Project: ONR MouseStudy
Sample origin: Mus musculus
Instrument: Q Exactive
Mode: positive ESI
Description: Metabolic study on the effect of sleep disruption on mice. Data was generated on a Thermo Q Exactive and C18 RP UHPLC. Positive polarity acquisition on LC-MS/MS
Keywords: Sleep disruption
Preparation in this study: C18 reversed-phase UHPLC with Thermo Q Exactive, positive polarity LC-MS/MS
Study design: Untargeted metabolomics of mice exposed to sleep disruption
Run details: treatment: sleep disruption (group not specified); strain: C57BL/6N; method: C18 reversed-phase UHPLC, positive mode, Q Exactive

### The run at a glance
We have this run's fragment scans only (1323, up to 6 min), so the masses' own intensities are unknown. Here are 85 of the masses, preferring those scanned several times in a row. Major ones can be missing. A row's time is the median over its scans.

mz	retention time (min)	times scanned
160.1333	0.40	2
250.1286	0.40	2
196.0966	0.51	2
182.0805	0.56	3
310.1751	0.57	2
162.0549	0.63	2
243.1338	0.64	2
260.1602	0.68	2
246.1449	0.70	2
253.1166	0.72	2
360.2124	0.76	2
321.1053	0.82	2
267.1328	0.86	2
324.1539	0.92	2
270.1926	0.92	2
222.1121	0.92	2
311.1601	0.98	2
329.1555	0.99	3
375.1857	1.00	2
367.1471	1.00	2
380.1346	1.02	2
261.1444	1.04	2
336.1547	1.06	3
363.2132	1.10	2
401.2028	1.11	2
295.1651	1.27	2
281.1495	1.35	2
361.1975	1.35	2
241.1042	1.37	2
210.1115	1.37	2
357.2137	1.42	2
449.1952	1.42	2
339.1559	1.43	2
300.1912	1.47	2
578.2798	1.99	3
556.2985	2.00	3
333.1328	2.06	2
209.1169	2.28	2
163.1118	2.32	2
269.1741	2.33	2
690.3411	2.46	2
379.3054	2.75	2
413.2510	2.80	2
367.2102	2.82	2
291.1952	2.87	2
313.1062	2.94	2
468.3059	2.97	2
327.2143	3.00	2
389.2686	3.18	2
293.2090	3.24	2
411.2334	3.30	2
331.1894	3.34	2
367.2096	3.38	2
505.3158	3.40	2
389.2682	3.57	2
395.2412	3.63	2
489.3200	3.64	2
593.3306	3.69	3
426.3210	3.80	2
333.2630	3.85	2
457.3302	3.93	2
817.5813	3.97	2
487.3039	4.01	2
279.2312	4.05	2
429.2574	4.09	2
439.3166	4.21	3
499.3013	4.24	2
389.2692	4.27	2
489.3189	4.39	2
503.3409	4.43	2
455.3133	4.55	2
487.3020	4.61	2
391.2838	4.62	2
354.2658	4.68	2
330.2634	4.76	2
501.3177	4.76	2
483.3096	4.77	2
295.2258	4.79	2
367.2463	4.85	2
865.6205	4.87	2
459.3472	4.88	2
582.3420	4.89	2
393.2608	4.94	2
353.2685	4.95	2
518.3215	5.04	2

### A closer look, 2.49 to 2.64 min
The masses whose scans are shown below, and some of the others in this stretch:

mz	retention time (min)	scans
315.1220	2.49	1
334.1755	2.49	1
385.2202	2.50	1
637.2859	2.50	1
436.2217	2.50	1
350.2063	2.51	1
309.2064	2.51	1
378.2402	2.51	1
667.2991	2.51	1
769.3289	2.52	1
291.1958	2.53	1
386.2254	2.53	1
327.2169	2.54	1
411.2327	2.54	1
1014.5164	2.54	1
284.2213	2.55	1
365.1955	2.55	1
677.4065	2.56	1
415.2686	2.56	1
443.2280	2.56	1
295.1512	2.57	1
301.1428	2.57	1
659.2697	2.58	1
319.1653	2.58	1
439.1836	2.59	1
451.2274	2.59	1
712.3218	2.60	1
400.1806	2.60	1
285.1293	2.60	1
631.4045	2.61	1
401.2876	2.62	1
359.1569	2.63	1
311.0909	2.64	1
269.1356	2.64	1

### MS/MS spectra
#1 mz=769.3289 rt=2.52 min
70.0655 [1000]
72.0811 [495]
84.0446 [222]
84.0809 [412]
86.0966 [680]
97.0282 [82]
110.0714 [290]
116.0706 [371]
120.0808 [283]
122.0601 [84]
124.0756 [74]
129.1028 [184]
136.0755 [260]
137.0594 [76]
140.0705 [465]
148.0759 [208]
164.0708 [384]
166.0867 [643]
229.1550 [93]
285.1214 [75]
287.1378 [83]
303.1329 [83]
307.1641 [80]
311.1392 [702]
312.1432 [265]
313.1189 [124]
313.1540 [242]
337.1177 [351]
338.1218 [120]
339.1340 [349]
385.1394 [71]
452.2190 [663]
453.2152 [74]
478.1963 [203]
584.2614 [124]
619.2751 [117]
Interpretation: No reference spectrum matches. Formula: undetermined. Low-mass fragments fit 116.0706 C5H10NO2+, 86.0966 C5H12N+, 84.0809 C5H10N+, 72.0811 C4H10N+, 70.0655 C4H8N+. Possible markers: 86.0966 (leucine or isoleucine immonium), 84.0809 (lysine or pipecolate immonium), 70.0655 (proline immonium).

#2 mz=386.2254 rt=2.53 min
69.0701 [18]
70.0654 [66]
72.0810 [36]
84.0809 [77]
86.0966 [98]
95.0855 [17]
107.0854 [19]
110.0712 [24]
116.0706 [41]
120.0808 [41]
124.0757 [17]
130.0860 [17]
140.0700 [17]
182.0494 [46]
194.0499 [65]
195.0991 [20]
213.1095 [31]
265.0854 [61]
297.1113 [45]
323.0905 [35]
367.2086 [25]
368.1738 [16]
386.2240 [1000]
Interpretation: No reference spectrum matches. Formula: undetermined. Low-mass fragments fit 120.0808 C8H10N+, 116.0706 C5H10NO2+, 86.0966 C5H12N+, 84.0809 C5H10N+, 70.0654 C4H8N+. Possible markers: 120.0808 (phenylalanine immonium), 86.0966 (leucine or isoleucine immonium), 84.0809 (lysine or pipecolate immonium).

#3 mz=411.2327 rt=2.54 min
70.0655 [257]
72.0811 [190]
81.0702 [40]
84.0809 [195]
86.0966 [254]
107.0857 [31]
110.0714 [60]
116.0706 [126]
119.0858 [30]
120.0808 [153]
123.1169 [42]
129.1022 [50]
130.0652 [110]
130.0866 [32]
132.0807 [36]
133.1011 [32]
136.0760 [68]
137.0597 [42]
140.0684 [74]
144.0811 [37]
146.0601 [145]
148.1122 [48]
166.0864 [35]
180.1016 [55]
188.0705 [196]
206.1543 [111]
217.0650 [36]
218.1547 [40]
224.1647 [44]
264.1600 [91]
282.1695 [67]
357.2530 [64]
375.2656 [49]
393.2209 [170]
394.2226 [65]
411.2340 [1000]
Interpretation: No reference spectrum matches. Formula: undetermined. Losses from the precursor: H2O to 393.2209. Low-mass fragments fit 120.0808 C8H10N+, 86.0966 C5H12N+, 84.0809 C5H10N+, 72.0811 C4H10N+, 70.0655 C4H8N+. Possible markers: 120.0808 (phenylalanine immonium), 86.0966 (leucine or isoleucine immonium), 84.0809 (lysine or pipecolate immonium).

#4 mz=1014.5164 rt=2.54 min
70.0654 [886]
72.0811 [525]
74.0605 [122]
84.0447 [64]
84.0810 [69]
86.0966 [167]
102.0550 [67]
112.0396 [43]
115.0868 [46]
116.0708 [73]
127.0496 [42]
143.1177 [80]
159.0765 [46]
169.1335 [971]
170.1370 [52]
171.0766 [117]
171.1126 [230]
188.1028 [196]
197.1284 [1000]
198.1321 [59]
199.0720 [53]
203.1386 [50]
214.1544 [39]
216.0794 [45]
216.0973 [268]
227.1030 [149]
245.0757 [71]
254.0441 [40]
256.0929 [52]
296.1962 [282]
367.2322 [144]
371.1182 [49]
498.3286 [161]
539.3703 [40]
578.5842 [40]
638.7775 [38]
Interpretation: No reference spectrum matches. Formula: undetermined. Low-mass fragments fit 116.0708 C5H10NO2+, 86.0966 C5H12N+, 74.0605 C3H8NO+, 72.0811 C4H10N+, 70.0654 C4H8N+. Possible markers: 86.0966 (leucine or isoleucine immonium), 70.0654 (proline immonium).

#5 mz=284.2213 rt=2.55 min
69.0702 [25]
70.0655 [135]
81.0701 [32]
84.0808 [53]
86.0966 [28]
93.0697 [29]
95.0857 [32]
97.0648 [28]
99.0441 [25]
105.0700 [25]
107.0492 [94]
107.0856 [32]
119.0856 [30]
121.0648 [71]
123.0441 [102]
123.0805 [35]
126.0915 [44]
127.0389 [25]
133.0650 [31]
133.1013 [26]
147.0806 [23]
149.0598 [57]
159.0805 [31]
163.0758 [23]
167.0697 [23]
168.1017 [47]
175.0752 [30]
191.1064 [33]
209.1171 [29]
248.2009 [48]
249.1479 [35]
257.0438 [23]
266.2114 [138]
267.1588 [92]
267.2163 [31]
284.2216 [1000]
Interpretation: Assigned ions: 266.2114 C16H28NO2+, 149.0598 C9H9O2+, 123.0441 C7H7O2+, 121.0648 C8H9O+, 107.0492 C7H7O+, 70.0655 C4H8N+. Tentative composition C16H30NO3+.

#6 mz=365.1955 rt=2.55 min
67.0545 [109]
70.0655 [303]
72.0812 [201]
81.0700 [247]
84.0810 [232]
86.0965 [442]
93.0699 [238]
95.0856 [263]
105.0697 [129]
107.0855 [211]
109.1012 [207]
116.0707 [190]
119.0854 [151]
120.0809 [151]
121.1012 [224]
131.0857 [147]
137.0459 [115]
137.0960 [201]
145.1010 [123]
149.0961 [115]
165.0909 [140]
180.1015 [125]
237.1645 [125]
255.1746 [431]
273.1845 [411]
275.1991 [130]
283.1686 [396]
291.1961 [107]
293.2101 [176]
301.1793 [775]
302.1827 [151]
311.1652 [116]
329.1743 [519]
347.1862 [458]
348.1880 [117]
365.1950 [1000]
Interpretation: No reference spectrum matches. Formula candidates: C21H25N4O2+, score 0.19. Losses from the precursor: H2O to 347.1862, 2 H2O to 329.1743, 3 H2O to 311.1652, CH2O2 + H2O to 301.1793. Low-mass fragments fit 95.0856 C7H11+, 93.0699 C7H9+, 86.0965 C5H12N+, 81.0700 C6H9+, 70.0655 C4H8N+. Possible markers: 86.0965 (leucine or isoleucine immonium), 70.0655 (proline immonium).

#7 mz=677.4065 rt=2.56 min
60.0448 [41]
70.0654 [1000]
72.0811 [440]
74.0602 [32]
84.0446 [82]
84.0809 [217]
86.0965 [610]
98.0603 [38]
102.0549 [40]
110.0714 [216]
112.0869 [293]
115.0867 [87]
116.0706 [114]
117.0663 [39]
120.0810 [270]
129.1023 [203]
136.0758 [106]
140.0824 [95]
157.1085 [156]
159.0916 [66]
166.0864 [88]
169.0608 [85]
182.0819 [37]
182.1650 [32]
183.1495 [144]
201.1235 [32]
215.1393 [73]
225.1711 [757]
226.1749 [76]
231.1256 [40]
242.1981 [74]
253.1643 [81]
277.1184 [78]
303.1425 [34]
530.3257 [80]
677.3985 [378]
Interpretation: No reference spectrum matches. Formula: undetermined. Low-mass fragments fit 120.0810 C8H10N+, 86.0965 C5H12N+, 84.0809 C5H10N+, 72.0811 C4H10N+, 70.0654 C4H8N+. Possible markers: 120.0810 (phenylalanine immonium), 86.0965 (leucine or isoleucine immonium), 84.0809 (lysine or pipecolate immonium).

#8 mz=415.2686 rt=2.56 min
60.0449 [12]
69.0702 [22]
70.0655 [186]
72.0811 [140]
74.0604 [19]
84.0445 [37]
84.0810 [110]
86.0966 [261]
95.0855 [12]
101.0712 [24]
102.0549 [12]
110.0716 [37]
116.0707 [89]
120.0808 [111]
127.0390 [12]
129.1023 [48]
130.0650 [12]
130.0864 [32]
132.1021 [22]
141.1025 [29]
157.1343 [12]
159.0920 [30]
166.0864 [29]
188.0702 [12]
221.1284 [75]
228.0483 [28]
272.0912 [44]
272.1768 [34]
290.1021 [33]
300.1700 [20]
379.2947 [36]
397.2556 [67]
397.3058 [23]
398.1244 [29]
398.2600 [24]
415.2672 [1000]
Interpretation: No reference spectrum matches. Formula candidates: C23H35N4O3+, score 0.18. Low-mass fragments fit 120.0808 C8H10N+, 86.0966 C5H12N+, 84.0810 C5H10N+, 72.0811 C4H10N+, 70.0655 C4H8N+. Possible markers: 120.0808 (phenylalanine immonium), 86.0966 (leucine or isoleucine immonium), 84.0810 (lysine or pipecolate immonium).

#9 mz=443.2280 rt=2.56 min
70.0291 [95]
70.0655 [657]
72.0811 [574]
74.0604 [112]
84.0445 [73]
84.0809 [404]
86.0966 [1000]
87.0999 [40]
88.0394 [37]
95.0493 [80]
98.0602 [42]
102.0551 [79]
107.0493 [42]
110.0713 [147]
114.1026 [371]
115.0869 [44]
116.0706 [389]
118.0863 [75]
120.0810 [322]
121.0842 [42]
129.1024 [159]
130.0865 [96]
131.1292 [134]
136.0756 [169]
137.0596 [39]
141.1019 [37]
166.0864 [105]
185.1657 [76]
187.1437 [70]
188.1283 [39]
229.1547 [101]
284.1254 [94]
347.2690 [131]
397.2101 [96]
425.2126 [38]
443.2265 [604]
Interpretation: Ion C23H31N4O5+, likely [M+H]+ of C23H30N4O5; structure open. A better scan would help confirm this.

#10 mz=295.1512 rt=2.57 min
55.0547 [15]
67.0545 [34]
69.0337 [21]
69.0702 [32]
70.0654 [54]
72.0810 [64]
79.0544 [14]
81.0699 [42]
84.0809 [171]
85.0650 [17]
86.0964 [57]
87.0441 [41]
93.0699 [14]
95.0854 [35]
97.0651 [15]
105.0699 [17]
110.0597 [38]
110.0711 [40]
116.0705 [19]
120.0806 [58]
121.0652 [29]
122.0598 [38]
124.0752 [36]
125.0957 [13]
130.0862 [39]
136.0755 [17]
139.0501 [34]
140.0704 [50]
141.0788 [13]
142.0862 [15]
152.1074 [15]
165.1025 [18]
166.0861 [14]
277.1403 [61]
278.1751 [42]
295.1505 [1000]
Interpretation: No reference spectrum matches. Formula: undetermined. Losses from the precursor: H2O to 277.1403. Low-mass fragments fit 120.0806 C8H10N+, 86.0964 C5H12N+, 84.0809 C5H10N+, 72.0810 C4H10N+, 70.0654 C4H8N+. Possible markers: 120.0806 (phenylalanine immonium), 86.0964 (leucine or isoleucine immonium), 84.0809 (lysine or pipecolate immonium).

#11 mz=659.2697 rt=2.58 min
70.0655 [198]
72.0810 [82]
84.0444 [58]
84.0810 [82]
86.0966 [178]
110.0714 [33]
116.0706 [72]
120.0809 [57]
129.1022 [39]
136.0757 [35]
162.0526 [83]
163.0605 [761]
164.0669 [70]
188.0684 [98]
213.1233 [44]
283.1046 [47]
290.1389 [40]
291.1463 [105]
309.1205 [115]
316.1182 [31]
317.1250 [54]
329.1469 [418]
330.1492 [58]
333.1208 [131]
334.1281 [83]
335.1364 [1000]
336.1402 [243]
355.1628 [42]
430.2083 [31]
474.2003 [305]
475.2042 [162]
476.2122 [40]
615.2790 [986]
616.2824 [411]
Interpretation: Assigned ions: 615.2790 C32H40N4NaO7+, 188.0684 C9H11NNaO2+, 86.0966 C5H12N+, 70.0655 C4H8N+. Tentative composition C33H40N4NaO9+. Class: Tetrapyrroles and derivatives.

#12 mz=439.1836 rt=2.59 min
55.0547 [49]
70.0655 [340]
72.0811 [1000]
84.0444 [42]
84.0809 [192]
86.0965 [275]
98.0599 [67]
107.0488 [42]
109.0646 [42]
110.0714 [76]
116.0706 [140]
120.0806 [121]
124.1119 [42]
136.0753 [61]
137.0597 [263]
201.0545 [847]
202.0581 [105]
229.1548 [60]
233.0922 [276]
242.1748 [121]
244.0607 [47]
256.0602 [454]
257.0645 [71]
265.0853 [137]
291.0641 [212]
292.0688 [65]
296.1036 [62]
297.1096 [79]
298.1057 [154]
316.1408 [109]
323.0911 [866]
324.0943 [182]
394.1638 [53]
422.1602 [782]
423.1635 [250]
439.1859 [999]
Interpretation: Assigned product ions: 422.1602 C24H24NO6+, 323.0911 C19H15O5+, 256.0602 C14H10NO4+, 201.0545 C12H9O3+, 72.0811 C4H10N+, 70.0655 C4H8N+. Ion C24H27N2O6+, likely [M+H]+ of C24H26N2O6; structure open.

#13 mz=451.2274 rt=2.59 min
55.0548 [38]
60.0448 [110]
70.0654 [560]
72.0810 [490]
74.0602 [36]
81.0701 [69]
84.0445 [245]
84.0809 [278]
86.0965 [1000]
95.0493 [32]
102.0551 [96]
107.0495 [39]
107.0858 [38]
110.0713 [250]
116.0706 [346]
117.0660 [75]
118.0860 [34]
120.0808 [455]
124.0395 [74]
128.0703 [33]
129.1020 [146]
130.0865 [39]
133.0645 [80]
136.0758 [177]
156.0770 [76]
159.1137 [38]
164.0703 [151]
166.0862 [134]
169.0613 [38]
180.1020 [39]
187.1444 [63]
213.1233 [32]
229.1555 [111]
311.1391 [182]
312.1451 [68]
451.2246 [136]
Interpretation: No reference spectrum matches. Formula: undetermined. Low-mass fragments fit 120.0808 C8H10N+, 116.0706 C5H10NO2+, 86.0965 C5H12N+, 72.0810 C4H10N+, 70.0654 C4H8N+. Possible markers: 120.0808 (phenylalanine immonium), 86.0965 (leucine or isoleucine immonium), 70.0654 (proline immonium).

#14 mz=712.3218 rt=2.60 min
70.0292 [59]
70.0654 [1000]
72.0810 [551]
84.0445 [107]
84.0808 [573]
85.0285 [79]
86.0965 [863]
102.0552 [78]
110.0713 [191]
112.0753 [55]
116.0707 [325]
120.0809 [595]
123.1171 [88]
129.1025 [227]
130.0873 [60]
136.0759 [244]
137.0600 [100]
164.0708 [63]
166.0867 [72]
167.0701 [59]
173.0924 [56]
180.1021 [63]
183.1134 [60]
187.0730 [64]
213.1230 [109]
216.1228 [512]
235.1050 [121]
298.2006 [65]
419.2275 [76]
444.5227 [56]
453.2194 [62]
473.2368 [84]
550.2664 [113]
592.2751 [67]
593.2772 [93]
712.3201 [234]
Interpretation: Ion C30H51N5NaO11S+, likely [M+Na]+ of C30H51N5O11S; structure open. Another ion of the same compound would help confirm this.

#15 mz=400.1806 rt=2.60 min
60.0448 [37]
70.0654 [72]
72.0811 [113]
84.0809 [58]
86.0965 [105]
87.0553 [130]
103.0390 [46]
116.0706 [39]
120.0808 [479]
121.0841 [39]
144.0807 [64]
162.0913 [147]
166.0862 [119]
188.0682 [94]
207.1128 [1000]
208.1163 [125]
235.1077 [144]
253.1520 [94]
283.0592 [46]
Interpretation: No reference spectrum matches. Formula: undetermined. Low-mass fragments fit 120.0808 C8H10N+, 87.0553 C3H7N2O+, 86.0965 C5H12N+, 72.0811 C4H10N+, 70.0654 C4H8N+. Possible markers: 120.0808 (phenylalanine immonium).

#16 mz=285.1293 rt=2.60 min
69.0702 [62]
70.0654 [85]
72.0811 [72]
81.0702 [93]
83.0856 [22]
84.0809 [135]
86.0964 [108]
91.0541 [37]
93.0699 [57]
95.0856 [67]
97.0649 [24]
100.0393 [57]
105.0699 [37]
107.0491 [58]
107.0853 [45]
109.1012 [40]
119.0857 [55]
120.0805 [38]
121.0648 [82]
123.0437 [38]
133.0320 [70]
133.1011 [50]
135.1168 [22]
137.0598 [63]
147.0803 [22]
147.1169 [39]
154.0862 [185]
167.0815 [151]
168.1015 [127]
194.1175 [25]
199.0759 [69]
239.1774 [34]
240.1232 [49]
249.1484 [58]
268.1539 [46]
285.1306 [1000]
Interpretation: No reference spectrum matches. Formula: undetermined. Low-mass fragments fit 95.0856 C7H11+, 84.0809 C5H10N+, 81.0702 C6H9+, 72.0811 C4H10N+, 70.0654 C4H8N+. Possible markers: 84.0809 (lysine or pipecolate immonium), 70.0654 (proline immonium).

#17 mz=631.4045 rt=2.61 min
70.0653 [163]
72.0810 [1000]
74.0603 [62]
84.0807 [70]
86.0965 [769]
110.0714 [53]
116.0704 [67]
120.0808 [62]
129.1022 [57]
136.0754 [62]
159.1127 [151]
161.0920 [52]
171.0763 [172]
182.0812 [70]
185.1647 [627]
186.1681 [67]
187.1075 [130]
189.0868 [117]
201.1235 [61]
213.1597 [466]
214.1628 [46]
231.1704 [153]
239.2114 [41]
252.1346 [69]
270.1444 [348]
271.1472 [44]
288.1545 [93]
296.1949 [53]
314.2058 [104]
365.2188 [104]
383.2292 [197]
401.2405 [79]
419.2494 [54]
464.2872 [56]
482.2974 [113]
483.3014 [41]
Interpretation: Peaks explained: 270.1444 C12H20N3O4+, 213.1597 C11H21N2O2+, 185.1647 C10H21N2O+, 171.0763 C7H11N2O3+, 86.0965 C5H12N+, 72.0810 C4H10N+. [M+H]+ of C29H54N6O9; a weak lead is CC(C)CC(N)C(=O)NC(C(=O)NC(C(=O)NC(C(=O)NC(CO)C(=O)NC(CC(C)C)C(=O)O)C(C)C)C(C)O)C(C)C or something close to it.

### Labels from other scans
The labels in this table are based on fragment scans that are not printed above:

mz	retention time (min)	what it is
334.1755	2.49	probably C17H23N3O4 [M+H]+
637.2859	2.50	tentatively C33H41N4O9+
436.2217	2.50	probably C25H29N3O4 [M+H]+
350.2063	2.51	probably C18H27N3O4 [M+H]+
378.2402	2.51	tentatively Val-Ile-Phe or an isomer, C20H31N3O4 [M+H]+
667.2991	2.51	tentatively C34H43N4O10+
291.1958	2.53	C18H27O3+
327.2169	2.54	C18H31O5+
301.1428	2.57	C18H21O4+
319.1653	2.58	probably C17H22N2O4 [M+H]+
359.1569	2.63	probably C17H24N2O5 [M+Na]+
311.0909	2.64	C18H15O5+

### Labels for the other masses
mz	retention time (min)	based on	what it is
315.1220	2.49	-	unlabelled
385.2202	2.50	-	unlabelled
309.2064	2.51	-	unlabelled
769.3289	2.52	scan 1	unlabelled
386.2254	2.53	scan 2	unlabelled
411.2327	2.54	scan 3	unlabelled
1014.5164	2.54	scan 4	unlabelled
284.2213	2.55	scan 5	tentatively C16H30NO3+
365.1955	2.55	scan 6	unlabelled
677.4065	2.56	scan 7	unlabelled
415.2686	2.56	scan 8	unlabelled
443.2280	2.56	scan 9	probably C23H30N4O5 [M+H]+
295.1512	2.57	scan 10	unlabelled
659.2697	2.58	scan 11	tentatively C33H40N4NaO9+
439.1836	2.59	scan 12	probably C24H26N2O6 [M+H]+
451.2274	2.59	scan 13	unlabelled
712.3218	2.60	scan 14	probably C30H51N5O11S [M+Na]+
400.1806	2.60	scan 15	unlabelled
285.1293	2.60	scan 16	unlabelled
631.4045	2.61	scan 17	tentatively CC(C)CC(N)C(=O)NC(C(=O)NC(C(=O)NC(C(=O)NC(CO)C(=O)NC(CC(C)C)C(=O)O)C(C)C)C(C)O)C(C)C or an isomer, C29H54N6O9 [M+H]+
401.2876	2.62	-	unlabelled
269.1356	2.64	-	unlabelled